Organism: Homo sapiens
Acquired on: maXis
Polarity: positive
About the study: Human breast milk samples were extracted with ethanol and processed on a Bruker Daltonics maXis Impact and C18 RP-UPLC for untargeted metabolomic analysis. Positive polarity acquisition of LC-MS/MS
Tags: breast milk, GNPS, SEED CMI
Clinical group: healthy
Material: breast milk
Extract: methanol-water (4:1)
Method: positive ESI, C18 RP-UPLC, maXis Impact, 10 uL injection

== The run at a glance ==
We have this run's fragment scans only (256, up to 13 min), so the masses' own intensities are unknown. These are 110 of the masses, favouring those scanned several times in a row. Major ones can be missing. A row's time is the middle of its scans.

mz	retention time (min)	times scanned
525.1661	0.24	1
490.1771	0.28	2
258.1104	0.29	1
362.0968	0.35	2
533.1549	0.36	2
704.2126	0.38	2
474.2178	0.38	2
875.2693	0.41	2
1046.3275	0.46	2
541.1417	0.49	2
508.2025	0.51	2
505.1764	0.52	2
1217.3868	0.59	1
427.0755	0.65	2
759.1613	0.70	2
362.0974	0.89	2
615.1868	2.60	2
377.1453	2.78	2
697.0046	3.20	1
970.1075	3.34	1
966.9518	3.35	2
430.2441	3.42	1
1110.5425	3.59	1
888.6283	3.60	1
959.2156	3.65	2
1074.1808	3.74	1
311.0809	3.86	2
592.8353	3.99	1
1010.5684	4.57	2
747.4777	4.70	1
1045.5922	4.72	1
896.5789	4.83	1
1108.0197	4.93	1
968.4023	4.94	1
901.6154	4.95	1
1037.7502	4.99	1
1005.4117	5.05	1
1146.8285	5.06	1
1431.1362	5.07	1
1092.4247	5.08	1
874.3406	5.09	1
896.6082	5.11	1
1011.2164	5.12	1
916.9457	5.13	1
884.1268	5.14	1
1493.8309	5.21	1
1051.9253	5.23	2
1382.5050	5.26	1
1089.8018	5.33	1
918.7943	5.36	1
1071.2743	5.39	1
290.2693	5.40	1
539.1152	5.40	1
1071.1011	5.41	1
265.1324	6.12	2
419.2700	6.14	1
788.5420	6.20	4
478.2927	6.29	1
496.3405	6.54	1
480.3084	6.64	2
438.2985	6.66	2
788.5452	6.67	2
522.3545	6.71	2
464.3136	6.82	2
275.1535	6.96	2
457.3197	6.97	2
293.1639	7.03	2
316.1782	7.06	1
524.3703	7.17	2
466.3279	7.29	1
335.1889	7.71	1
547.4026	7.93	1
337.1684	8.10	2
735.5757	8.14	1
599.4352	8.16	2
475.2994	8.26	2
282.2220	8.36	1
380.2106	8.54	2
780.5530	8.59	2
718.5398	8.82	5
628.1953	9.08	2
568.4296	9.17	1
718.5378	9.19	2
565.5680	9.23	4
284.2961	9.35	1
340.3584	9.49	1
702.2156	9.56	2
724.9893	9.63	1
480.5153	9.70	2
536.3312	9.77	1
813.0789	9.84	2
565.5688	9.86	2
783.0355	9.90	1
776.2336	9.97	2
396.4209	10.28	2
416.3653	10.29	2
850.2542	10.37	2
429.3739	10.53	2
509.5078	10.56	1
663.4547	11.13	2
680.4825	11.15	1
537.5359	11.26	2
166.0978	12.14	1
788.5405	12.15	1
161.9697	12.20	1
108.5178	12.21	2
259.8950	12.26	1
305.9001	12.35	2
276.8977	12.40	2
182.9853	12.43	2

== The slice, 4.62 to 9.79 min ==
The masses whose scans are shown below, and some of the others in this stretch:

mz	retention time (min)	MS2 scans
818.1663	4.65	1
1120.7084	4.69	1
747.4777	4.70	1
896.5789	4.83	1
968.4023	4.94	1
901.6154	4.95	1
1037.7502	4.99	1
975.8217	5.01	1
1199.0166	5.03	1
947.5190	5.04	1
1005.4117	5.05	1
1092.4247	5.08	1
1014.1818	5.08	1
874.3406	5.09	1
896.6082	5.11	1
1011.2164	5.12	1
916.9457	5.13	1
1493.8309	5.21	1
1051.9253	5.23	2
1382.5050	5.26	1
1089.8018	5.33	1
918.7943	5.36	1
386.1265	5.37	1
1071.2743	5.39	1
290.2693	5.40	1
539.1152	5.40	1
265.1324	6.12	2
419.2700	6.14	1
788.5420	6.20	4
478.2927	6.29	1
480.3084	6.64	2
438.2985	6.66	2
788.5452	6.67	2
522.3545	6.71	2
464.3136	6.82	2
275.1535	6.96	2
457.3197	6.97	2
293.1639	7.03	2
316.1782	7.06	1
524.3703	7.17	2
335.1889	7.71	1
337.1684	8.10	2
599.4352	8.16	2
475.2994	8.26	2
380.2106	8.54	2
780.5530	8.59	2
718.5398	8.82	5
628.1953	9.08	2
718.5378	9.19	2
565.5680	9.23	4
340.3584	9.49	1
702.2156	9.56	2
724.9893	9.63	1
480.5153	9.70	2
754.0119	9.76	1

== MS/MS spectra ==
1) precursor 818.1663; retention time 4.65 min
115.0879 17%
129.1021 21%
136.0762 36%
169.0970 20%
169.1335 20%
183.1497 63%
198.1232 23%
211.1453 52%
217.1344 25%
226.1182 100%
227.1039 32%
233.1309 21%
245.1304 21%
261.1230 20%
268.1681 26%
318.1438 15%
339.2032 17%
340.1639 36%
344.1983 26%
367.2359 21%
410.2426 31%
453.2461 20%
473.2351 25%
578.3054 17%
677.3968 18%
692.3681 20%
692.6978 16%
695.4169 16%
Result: Small ions: 136.0762 C8H10NO+.

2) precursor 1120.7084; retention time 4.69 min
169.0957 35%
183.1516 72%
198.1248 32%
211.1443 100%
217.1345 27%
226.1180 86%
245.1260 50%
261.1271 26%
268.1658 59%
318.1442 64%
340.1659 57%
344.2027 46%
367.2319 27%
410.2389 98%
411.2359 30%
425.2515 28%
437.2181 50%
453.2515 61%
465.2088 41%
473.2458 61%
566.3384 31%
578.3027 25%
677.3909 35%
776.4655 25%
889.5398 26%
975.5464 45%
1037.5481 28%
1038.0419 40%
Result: Unassigned.

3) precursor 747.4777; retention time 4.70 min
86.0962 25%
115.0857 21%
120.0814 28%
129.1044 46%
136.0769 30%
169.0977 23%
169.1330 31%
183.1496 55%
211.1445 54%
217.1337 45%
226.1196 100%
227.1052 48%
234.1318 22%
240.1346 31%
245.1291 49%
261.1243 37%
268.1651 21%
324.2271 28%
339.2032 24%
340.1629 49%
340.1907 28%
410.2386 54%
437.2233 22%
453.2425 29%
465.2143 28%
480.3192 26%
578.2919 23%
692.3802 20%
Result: Small ions: 120.0814 C8H10N+, 115.0857 C5H11N2O+, 86.0962 C5H12N+.

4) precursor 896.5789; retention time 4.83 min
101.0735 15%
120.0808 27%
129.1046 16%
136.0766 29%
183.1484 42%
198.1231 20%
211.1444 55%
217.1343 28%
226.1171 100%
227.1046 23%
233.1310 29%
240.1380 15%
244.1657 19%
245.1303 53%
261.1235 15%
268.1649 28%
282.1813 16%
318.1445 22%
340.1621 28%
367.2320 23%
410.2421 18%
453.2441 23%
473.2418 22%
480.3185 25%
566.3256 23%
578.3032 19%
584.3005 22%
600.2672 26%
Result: Small ions: 136.0766 C8H10NO+, 120.0808 C8H10N+.

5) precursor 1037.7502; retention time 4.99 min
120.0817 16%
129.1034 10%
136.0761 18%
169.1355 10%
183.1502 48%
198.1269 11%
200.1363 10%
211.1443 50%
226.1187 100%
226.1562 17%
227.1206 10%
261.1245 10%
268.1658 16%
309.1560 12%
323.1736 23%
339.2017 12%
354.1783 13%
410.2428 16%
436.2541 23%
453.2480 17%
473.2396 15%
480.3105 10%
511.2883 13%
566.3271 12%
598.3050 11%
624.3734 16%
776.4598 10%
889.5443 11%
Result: Small ions: 136.0761 C8H10NO+, 129.1034 C6H13N2O+, 120.0817 C8H10N+.

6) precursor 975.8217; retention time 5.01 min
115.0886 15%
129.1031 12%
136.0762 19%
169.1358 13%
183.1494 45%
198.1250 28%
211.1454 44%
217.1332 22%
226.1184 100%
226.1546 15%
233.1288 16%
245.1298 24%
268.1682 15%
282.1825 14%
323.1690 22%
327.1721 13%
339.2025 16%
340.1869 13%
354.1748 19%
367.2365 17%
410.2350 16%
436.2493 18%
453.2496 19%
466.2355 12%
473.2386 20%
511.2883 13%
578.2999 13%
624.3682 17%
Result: Small ions: 136.0762 C8H10NO+, 129.1031 C6H13N2O+.

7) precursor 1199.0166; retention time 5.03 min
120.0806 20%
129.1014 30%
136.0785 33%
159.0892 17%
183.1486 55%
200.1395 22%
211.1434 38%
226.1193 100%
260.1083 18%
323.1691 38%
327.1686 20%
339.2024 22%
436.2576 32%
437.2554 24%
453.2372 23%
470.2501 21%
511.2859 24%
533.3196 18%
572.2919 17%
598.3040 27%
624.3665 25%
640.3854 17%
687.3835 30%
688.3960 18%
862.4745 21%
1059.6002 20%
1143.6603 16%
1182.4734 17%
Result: Small ions: 120.0806 C8H10N+.

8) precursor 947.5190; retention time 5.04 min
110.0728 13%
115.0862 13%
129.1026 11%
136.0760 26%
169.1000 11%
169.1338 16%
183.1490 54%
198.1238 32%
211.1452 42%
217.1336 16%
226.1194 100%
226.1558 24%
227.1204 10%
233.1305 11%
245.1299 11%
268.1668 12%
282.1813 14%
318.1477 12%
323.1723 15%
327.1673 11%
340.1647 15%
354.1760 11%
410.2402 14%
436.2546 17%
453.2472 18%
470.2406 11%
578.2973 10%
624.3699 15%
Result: Small ions: 115.0862 C5H11N2O+.

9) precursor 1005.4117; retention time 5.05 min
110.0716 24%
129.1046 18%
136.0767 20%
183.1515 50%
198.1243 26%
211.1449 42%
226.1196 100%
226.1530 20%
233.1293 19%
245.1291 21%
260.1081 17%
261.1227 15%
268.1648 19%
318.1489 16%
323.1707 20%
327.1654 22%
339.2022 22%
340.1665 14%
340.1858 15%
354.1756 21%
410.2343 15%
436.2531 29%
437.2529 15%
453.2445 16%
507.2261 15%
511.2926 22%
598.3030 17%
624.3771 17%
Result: Small ions: 136.0767 C8H10NO+.

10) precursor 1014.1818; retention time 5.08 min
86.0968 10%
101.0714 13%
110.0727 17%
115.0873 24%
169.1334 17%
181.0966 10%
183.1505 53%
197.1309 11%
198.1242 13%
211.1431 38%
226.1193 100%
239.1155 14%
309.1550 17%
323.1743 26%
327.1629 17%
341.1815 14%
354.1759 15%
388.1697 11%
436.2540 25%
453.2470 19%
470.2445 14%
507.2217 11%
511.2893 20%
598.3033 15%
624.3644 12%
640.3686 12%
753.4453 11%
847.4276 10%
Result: Small ions: 115.0873 C5H11N2O+, 101.0714 C4H9N2O+, 86.0968 C5H12N+.

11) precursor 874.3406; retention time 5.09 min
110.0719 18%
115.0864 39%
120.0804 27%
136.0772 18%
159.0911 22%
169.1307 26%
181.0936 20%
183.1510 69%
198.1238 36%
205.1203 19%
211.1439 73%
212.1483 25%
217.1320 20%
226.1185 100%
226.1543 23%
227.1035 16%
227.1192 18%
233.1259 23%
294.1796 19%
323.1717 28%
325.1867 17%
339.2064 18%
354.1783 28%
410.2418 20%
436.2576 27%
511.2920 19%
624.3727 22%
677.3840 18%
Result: Small ions: 159.0911 C10H11N2+, 120.0804 C8H10N+, 115.0864 C5H11N2O+.

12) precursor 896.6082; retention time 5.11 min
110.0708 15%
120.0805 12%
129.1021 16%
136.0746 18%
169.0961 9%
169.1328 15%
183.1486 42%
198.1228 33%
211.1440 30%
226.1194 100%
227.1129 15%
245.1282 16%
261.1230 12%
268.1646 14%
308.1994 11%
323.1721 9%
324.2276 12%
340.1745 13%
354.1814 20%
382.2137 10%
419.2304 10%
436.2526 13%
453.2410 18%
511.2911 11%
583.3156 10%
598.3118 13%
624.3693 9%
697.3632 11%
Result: Small ions: 120.0805 C8H10N+, 110.0708 C5H8N3+.

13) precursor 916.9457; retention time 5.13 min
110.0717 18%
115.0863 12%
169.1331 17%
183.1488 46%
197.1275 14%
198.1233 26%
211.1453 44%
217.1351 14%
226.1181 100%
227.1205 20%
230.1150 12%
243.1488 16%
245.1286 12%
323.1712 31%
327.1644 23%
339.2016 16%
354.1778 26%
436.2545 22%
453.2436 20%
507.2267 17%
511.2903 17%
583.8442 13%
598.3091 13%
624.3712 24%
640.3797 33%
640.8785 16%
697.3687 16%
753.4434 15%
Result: Small ions: 115.0863 C5H11N2O+.

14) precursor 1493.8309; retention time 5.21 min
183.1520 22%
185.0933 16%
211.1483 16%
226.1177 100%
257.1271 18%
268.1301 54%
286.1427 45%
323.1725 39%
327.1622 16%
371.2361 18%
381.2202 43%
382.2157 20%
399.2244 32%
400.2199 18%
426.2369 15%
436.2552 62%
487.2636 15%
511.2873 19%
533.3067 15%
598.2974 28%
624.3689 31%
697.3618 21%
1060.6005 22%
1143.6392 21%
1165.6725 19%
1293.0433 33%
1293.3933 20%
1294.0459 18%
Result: Unknown.

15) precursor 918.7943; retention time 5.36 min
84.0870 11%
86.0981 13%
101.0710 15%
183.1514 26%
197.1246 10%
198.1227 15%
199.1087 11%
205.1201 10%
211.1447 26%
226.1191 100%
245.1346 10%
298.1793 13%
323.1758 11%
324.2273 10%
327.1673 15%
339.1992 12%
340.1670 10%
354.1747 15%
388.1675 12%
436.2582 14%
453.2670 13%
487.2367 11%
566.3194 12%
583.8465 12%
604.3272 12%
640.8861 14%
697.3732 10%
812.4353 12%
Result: Small ions: 101.0710 C4H9N2O+.

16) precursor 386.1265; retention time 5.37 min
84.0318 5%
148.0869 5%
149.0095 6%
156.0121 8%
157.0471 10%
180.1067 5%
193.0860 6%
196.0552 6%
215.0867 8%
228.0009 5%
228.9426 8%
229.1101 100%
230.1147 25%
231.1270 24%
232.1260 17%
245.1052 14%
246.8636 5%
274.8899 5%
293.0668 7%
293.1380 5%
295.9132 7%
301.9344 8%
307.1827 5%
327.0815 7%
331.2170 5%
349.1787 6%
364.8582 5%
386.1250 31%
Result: Ion C18H20N5O3S+, likely [M+H]+ of C18H19N5O3S; structure open. This scan alone may not settle the call. Confidence 0.73.
Ranked candidates for C18H19N5O3S [M+H]+: COc1ccc(C)c(Nc2nccnc2NS(=O)(=O)c2cccc(N)c2)c1, p=0.13; Nc1ccc(S(=O)(=O)Nc2nc3ccccc3nc2N2CCOCC2)cc1, p=0.06; something else, p=0.81
Peak assignments: 148.0869 C8H10N3+; 156.0121 C6H6NO2S+; 193.0860 C11H13O3+ (C7H7N5S lost); 231.1270 C14H17NO2+•; 245.1052 C14H15NO3+•; 293.0668 C15H9N4O3+; 327.0815 C17H15N2O3S+ (CH5N3 lost); 386.1250 C18H20N5O3S+ (precursor)

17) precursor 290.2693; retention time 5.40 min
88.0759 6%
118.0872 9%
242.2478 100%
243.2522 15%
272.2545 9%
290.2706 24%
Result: Ion formula C16H36NO3+; adduct and structure open. This scan alone may not settle the call. Confidence 0.92.
Ranked candidates: 16-hydroxypalmitic acid, O=C(O)CCCCCCCCCCCCCCCO as [M+NH4]+, p=0.06; N,N-bis(2-hydroxyethyl)dodecan-1-amine oxide, CCCCCCCCCCCC[N+]([O-])(CCO)CCO as [M+H]+, p=0.04; hydroxyhexadecanoate, CCCCCCCCCCCCCCC(O)C(=O)O as [M+NH4]+, p=0.03; something else, p=0.87
Peak assignments: 88.0759 C4H10NO+; 118.0872 C5H12NO2+ (C11H24O lost); 242.2478 C15H32NO+ (CH4O2 lost); 290.2706 C16H36NO3+ (precursor)

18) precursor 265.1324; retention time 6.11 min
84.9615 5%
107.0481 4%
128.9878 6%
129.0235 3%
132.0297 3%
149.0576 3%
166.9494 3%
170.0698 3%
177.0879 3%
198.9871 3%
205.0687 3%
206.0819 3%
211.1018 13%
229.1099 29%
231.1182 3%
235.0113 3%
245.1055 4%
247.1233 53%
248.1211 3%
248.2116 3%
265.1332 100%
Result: Ion formula probably C17H17N2O+. This scan alone may not settle the call. Confidence 0.74.
Peak assignments: 247.1233 C17H15N2+ (H2O lost); 265.1332 C17H17N2O+ (precursor)

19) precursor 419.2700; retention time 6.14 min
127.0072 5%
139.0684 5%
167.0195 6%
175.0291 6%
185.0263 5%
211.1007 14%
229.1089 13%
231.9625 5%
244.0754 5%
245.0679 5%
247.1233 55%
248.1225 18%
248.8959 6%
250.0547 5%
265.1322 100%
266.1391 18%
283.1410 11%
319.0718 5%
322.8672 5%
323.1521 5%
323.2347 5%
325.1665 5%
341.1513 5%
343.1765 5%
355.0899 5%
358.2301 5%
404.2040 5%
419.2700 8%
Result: Tentative formulas, best first: C27H35N2O2+, score 0.22.

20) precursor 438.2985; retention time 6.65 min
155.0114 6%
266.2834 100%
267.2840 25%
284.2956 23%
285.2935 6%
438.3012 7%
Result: Tentatively the lipid LPE O-16:1 (C21H44NO6P, [M+H]+). This scan alone may not settle the call. Confidence 0.52.
Peak assignments: 155.0114 C3H8O5P+; 266.2834 C18H36N+ (C3H9O6P lost); 284.2956 C18H38NO+ (C3H7O5P lost); 438.3012 C21H45NO6P+ (precursor)

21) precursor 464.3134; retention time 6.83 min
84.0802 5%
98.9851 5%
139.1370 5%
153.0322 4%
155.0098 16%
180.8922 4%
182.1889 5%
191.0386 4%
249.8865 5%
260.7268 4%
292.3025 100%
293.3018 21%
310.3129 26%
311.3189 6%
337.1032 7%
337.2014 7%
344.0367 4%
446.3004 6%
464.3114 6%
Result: Ion formula C23H47NO6P+; adduct and structure open. This scan alone may not settle the call.

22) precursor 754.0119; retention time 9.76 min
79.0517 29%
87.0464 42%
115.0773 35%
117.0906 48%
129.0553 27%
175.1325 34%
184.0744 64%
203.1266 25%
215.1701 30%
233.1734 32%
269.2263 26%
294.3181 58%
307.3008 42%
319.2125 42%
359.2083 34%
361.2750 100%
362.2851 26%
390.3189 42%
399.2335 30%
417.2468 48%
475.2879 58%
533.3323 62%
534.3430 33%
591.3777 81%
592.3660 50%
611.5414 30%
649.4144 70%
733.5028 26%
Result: Small ions: 129.0553 C6H9O3+.

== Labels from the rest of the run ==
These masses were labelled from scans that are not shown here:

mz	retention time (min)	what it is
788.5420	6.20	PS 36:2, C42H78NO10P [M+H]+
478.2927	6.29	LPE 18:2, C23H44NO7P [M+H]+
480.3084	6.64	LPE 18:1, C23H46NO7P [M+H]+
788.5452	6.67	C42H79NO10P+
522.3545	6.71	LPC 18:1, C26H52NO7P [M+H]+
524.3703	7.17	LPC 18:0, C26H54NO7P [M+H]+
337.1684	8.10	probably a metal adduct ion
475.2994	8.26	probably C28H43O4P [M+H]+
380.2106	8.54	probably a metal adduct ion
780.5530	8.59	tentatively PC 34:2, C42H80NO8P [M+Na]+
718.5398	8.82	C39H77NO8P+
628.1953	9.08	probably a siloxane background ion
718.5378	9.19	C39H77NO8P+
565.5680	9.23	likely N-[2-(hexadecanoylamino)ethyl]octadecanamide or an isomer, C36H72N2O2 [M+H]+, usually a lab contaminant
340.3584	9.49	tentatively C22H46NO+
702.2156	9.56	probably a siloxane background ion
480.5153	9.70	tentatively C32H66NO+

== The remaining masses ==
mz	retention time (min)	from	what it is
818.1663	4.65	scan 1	unknown
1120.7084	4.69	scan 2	unknown
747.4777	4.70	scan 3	unknown
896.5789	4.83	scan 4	unknown
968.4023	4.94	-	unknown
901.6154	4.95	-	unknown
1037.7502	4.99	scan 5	unknown
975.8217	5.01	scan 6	unknown
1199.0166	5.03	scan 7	unknown
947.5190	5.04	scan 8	unknown
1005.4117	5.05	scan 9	unknown
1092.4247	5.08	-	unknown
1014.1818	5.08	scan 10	unknown
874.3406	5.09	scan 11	unknown
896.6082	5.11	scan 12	unknown
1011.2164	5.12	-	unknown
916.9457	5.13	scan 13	unknown
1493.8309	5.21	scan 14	unknown
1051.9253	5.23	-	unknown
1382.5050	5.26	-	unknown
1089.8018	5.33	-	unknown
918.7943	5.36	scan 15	unknown
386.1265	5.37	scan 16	probably C18H19N5O3S [M+H]+
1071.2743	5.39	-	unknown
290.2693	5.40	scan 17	probably C16H36NO3+
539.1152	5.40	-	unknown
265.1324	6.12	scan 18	tentatively C17H17N2O+
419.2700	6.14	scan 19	unknown
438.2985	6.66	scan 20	tentatively LPE O-16:1, C21H44NO6P [M+H]+
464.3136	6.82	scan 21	probably C23H47NO6P+
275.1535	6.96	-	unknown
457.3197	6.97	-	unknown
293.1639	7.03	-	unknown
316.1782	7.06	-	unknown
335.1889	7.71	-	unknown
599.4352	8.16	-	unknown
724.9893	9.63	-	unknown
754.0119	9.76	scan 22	unknown